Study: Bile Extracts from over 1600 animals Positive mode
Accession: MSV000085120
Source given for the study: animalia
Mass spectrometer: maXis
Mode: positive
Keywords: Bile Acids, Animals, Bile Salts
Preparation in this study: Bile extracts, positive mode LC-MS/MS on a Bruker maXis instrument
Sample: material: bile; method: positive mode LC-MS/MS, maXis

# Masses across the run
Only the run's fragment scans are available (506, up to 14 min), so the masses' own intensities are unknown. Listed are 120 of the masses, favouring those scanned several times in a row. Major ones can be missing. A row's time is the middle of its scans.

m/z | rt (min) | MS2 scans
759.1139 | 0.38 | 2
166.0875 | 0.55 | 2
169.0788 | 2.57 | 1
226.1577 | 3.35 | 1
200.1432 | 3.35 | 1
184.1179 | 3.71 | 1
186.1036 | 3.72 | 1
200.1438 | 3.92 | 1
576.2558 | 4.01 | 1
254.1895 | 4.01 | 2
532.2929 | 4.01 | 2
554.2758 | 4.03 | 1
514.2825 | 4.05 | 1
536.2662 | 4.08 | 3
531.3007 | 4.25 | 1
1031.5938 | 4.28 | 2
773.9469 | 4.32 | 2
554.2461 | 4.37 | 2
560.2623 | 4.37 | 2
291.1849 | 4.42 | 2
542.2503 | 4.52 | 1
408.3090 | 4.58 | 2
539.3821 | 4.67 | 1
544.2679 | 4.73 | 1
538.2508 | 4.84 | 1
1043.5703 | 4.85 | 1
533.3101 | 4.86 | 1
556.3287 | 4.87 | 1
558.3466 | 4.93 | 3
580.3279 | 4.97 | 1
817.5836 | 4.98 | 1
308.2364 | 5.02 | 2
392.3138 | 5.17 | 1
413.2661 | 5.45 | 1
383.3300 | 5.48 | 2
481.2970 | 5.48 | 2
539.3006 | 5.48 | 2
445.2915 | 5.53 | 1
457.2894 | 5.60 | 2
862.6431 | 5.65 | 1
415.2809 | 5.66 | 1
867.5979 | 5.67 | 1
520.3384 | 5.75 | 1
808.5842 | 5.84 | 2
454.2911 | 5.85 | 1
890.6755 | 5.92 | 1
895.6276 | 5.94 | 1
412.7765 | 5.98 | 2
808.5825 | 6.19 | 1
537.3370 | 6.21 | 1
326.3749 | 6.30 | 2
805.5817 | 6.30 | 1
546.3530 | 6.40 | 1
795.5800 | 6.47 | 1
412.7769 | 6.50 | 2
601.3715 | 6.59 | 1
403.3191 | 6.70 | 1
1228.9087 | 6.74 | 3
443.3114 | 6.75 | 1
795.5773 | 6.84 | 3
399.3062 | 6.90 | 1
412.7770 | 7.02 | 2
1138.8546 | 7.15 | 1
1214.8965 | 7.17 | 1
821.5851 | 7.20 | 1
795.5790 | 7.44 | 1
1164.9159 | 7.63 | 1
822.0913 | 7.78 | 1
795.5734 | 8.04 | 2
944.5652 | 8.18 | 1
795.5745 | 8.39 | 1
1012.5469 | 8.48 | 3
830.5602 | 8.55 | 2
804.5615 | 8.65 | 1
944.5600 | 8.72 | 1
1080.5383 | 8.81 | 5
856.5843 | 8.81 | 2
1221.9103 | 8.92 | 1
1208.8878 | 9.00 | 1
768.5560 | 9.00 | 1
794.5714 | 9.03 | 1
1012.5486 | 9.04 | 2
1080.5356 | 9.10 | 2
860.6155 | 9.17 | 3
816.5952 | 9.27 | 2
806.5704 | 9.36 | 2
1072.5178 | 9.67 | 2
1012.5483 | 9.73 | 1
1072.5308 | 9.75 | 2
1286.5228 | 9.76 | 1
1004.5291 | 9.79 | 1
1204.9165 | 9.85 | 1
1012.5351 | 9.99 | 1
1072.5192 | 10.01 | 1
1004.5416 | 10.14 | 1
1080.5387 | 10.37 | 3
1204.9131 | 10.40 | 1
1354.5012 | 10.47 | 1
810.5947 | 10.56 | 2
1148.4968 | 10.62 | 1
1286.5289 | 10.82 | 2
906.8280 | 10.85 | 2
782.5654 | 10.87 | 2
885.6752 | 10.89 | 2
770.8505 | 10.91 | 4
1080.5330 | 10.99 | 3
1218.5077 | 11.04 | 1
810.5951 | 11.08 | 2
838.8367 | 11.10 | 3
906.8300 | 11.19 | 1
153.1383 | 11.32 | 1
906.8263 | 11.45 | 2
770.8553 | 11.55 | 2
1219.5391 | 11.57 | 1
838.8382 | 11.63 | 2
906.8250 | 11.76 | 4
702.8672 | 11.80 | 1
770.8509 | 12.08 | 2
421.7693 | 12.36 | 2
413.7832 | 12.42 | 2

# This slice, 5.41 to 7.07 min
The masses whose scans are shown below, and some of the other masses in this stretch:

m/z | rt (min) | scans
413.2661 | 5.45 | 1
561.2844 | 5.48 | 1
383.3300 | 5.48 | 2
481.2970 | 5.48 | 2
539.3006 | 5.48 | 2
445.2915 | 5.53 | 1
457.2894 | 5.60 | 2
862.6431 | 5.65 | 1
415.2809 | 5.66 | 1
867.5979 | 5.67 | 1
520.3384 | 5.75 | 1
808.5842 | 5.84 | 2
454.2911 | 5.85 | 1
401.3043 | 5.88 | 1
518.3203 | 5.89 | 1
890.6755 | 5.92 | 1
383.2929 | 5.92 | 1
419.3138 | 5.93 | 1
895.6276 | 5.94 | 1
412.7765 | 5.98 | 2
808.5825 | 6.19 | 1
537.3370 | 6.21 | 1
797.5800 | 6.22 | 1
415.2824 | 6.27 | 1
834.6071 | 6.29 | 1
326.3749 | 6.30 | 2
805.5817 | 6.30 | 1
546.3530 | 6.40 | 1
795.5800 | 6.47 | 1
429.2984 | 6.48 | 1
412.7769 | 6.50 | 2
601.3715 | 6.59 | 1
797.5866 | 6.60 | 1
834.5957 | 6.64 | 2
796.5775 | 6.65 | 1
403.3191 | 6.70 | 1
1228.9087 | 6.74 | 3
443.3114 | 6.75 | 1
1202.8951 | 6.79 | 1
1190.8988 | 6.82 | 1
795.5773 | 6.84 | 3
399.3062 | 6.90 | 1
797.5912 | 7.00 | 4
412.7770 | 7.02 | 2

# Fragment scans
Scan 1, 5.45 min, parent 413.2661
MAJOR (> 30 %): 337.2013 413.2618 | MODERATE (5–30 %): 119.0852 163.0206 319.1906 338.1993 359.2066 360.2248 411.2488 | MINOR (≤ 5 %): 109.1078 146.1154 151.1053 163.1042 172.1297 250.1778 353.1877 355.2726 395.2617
Best ion formula, uncertain: C24H38NaO4+. This scan alone may not settle the call.

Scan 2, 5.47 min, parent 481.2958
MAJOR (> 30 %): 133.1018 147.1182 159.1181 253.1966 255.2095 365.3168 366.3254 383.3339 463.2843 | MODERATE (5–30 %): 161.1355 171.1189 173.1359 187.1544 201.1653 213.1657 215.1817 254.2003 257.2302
C27H45O5S+; most likely C27H48O7S as [M+H-2H2O]+. No structure assigned. (p = 0.77). Class: Steroids and steroid derivatives. This scan alone may not settle the call.
Peak assignments:
463.2843 C27H43O4S+ (H2O lost)
257.2302 C16H33S+
255.2095 C19H27+
215.1817 C13H27S+
213.1657 C13H25S+
201.1653 C12H25S+
173.1359 C10H21S+
171.1189 C10H19S+
161.1355 C9H21S+
133.1018 C10H13+

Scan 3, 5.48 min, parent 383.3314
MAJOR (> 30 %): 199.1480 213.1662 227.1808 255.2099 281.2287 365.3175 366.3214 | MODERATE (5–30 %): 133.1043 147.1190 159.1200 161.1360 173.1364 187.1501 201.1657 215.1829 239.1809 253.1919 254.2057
The ion is C27H43O+. This scan alone may not settle the call. Some main peaks are unassigned, so the spectrum may be mixed.

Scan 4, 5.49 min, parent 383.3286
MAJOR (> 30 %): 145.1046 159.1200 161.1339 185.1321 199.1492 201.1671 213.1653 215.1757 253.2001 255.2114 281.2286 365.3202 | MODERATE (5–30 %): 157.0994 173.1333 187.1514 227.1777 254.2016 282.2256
The ion is C27H43O+. This scan alone may not settle the call.

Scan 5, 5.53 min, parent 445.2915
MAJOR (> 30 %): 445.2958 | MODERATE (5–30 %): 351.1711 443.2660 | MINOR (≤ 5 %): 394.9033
Best ion formula, uncertain: C27H41O5+. This scan alone may not settle the call.

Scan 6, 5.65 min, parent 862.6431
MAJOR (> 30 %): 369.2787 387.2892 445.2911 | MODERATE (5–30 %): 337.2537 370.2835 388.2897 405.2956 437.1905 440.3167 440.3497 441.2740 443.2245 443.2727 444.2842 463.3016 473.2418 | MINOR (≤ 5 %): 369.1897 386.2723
Best ion formula, uncertain: C50H88NO10+. This ion alone may not settle the call. (p = 0.78).
Peak assignments:
443.2727 C34H35+
440.3497 C29H46NO2+
440.3167 C28H42NO3+
405.2956 C25H41O4+
387.2892 C25H39O3+
369.2787 C25H37O2+
369.1897 C19H29O7+
337.2537 C24H33O+

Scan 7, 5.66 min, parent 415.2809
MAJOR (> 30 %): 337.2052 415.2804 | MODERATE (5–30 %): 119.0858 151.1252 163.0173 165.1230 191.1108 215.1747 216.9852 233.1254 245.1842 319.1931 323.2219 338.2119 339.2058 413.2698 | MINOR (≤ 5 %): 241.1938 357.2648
The ion is C24H40NaO4+. This scan alone may not settle the call.

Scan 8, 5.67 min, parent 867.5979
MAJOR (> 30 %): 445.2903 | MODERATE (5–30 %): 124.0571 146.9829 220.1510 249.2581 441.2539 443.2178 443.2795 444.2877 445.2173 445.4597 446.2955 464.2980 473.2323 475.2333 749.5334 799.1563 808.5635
Best ion formula, uncertain: C50H84NaO10+. (p = 0.76).
Peak assignments:
249.2581 C18H33+

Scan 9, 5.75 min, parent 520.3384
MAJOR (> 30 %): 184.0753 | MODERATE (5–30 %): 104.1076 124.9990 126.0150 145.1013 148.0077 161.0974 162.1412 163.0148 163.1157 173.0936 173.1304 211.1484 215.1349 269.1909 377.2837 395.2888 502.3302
A weak lead: LPC 18:2, C26H50NO7P, [M+H]+. (p = 0.54).
Peak assignments:
502.3302 C26H49NO6P+ (H2O lost)
395.2888 C20H44O5P+
269.1909 C19H25O+
211.1484 C16H19+
184.0753 C12H10NO+
163.0148 C5H8O4P+
145.1013 C11H13+
124.9990 C2H6O4P+
104.1076 C5H14NO+

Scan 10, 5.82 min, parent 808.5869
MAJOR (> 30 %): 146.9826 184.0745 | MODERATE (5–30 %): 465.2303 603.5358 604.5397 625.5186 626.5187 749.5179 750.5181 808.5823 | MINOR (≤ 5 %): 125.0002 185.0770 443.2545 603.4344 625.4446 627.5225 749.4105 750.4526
Probably PC 38:5, C46H82NO8P, as [M+H]+. This scan alone may not settle the call. (p = 0.81).
Peak assignments:
808.5823 C46H83NO8P+ (precursor)
603.5358 C39H71O4+

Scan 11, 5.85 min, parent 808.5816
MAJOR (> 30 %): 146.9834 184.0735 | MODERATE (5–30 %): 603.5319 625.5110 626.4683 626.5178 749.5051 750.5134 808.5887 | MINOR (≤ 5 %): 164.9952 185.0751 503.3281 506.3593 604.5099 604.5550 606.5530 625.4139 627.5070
Probably PC 38:5, C46H82NO8P, as [M+H]+. This scan alone may not settle the call. (p = 0.83).
Peak assignments:
808.5887 C46H83NO8P+ (precursor)
749.5051 C43H74O8P+ (C3H9N lost)
603.5319 C39H71O4+
184.0735 C5H15NO4P+

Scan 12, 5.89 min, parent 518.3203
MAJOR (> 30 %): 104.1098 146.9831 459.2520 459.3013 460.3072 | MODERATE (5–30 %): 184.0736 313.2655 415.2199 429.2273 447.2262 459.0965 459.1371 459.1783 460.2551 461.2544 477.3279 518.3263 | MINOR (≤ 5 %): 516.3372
The ion is C24H50NNaO7P+.

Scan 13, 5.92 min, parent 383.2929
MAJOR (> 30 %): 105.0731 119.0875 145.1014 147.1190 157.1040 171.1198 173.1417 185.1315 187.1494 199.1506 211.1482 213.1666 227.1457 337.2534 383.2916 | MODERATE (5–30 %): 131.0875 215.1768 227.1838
Best ion formula, uncertain: C19H44O5P+. May be an in-source fragment. Some main peaks are unassigned, so the spectrum may be mixed.

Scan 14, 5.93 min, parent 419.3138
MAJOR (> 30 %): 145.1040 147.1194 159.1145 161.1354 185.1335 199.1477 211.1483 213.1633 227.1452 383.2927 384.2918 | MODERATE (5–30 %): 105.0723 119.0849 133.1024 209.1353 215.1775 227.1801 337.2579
Best ion formula, uncertain: C26H43O4+. This ion alone may not settle the call. Some main peaks are unassigned, so the spectrum may be mixed.

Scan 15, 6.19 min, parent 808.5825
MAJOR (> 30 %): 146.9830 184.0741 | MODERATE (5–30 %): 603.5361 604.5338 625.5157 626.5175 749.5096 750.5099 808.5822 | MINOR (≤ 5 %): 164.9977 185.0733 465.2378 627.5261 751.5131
Probably PC 38:5, C46H82NO8P, as [M+H]+. This scan alone may not settle the call. (p = 0.85).
Peak assignments:
750.5099 C42H73NO8P+ (C4H10 lost)
749.5096 C43H74O8P+ (C3H9N lost)
603.5361 C39H71O4+

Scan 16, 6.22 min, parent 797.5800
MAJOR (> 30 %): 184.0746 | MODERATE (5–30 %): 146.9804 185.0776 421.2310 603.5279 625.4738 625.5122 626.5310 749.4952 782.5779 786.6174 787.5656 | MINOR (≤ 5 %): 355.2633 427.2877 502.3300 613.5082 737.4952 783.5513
Probably PC 36:5, C44H78NO8P, as [M+NH4]+. (p = 0.76).
Peak assignments:
502.3300 C26H49NO6P+

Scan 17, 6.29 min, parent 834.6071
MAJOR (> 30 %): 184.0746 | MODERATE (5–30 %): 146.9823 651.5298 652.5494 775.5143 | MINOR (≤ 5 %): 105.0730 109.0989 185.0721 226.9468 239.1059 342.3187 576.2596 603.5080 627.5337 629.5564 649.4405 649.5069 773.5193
C48H85NO8P+; most likely C48H84NO8P as [M+H]+. No structure assigned. (p = 0.72) Class: Glycerophospholipids.

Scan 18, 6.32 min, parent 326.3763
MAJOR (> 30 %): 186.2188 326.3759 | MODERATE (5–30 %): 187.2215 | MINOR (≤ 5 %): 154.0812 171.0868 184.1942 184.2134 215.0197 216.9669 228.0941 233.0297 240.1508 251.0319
Best ion formula, uncertain: C22H48N+.

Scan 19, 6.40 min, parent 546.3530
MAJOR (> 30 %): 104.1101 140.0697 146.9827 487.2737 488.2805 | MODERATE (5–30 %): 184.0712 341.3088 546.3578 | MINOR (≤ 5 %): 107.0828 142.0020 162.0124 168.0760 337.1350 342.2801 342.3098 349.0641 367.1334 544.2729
A weak lead: LPC 18:0, C26H54NO7P, [M+Na]+. Some main peaks are unassigned, so the spectrum may be mixed.

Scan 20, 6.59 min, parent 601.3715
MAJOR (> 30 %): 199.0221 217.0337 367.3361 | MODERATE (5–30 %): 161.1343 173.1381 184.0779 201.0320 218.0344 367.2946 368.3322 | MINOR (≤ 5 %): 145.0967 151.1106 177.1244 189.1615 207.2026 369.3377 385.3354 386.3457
C33H54NaO8+; most likely C33H54O8 as [M+Na]+. No structure assigned. (p = 0.87).
Peak assignments:
367.2946 C24H40NaO+
217.0337 C8H9O7+
177.1244 C10H18NaO+
151.1106 C10H15O+

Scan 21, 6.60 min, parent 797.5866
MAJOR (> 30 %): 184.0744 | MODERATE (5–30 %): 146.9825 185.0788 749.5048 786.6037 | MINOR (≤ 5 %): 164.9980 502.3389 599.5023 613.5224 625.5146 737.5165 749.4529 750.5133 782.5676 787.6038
Best ion formula, uncertain: C45H83NO8P+.

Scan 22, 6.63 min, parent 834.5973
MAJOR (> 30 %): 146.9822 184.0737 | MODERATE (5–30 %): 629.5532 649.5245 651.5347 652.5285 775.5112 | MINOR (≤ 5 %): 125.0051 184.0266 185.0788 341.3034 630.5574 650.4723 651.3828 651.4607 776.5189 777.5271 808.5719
C48H85NO8P+; most likely C48H84NO8P as [M+H]+. No structure assigned. (p = 0.73). Class: Glycerophospholipids.
Peak assignments:
776.5189 C44H75NO8P+ (C4H10 lost)
629.5532 C41H73O4+
184.0737 C5H15NO4P+

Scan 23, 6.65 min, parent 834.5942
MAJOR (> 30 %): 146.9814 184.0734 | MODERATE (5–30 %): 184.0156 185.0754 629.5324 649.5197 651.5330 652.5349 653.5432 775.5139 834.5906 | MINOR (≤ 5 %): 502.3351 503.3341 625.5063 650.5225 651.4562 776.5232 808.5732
C48H85NO8P+; most likely C48H84NO8P as [M+H]+. No structure assigned. (p = 0.76). Class: Glycerophospholipids.
Peak assignments:
834.5906 C48H85NO8P+ (precursor)
184.0734 C5H15NO4P+
184.0156 C7H7NO3P+

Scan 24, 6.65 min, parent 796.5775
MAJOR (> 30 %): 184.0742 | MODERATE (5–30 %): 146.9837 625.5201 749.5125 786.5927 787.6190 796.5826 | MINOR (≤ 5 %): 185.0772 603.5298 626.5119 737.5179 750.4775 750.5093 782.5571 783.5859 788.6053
Best ion formula, uncertain: C45H83NO8P+. (p = 0.63)

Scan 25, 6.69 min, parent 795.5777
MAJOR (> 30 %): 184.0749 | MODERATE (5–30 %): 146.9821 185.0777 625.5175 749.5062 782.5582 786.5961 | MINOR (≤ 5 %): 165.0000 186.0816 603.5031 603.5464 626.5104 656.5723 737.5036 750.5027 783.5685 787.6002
A weak lead: PC 33:1;O2, C41H80NO10P, [M+NH4]+. This scan alone may not settle the call. (p = 0.50).
Peak assignments:
184.0749 C12H10NO+

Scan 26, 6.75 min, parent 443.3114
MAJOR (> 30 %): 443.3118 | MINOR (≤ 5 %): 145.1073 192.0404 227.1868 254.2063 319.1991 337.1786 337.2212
Best ion formula, uncertain: C28H43O4+. This scan alone may not settle the call.

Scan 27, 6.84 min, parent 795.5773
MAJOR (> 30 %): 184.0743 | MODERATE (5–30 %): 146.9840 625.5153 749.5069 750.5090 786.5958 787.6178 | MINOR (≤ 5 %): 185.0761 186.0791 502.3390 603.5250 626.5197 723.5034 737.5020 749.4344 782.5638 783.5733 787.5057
Best ion formula, uncertain: C45H81NO8P+. The selected precursor is its M+1 isotope peak. (p = 0.54)

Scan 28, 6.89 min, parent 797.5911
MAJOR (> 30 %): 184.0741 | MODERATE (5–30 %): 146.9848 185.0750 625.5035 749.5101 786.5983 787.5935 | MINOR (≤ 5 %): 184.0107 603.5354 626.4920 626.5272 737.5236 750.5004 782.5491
Best ion formula, uncertain: C45H83NO8P+.

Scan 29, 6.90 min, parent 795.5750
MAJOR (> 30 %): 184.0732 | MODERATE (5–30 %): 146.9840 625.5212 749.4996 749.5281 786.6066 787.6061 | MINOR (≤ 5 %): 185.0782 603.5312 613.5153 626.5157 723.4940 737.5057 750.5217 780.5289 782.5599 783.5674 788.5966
Best ion formula, uncertain: C45H81NO8P+. The selected precursor is its M+1 isotope peak. (p = 0.58)

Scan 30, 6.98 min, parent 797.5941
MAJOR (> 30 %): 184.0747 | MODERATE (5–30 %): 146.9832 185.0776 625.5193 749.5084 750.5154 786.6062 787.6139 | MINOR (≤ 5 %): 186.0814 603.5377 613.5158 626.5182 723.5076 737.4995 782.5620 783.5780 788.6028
Best ion formula, uncertain: C45H83NO8P+.

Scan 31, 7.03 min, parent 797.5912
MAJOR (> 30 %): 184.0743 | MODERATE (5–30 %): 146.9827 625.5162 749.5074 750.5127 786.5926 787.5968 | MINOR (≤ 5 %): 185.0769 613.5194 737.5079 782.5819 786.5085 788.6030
Best ion formula, uncertain: C45H83NO8P+.

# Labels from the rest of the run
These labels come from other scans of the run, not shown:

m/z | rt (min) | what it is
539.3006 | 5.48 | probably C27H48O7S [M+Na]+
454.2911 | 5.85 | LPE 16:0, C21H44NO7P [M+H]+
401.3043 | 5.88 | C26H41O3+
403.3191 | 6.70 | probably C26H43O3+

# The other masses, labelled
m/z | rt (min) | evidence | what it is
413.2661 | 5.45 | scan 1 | tentatively C24H38NaO4+
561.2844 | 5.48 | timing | probably [M+2Na-H]+ of the molecule that gives 539.3006 (C27H48O7S)
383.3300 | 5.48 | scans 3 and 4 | probably C27H43O+ (the spectrum may be mixed)
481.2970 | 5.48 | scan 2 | probably C27H48O7S [M+H-2H2O]+
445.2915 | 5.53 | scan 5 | tentatively C27H41O5+
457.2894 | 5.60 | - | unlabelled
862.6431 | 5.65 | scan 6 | tentatively C50H88NO10+
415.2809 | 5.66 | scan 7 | probably C24H40NaO4+
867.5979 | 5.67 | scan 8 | tentatively C50H84NaO10+
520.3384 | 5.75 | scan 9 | tentatively LPC 18:2, C26H50NO7P [M+H]+
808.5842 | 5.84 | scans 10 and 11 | likely PC 38:5, C46H82NO8P [M+H]+
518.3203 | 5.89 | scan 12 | probably C24H50NNaO7P+
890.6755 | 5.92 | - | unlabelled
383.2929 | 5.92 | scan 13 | tentatively C19H44O5P+ (the spectrum may be mixed)
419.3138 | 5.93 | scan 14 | tentatively C26H43O4+ (the spectrum may be mixed)
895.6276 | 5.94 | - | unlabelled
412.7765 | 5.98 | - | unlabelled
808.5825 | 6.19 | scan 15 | likely PC 38:5, C46H82NO8P [M+H]+
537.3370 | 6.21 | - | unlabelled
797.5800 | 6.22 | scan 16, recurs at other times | likely PC 36:5, C44H78NO8P [M+NH4]+ (perhaps background, or a peak's tail)
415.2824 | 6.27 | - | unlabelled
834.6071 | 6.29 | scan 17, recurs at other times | probably C48H84NO8P [M+H]+ (perhaps background, or a peak's tail)
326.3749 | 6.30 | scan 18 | tentatively C22H48N+
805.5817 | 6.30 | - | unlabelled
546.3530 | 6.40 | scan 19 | tentatively LPC 18:0, C26H54NO7P [M+Na]+ (the spectrum may be mixed)
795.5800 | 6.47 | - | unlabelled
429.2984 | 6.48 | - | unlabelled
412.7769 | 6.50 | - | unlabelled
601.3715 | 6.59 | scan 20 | probably C33H54O8 [M+Na]+
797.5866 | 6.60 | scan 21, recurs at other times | perhaps an isotope peak of C45H83NO8P+ (perhaps background, or a peak's tail)
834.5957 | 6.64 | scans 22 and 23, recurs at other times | probably C48H84NO8P [M+H]+ (perhaps background, or a peak's tail)
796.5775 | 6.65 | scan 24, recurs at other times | tentatively C45H83NO8P+ (perhaps background, or a peak's tail)
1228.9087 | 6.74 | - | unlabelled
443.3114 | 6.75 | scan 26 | tentatively C28H43O4+
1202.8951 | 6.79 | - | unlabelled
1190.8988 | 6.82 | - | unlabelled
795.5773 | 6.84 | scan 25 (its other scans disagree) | tentatively PC 33:1;O2, C41H80NO10P [M+NH4]+
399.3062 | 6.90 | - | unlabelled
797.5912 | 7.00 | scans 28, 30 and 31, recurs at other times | perhaps an isotope peak of C45H83NO8P+ (perhaps background, or a peak's tail)
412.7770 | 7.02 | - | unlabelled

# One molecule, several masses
- At 5.48 min, 2 masses probably come from one molecule, C27H48O7S: 539.3006 [M+Na]+ and 561.2844 [M+2Na-H]+.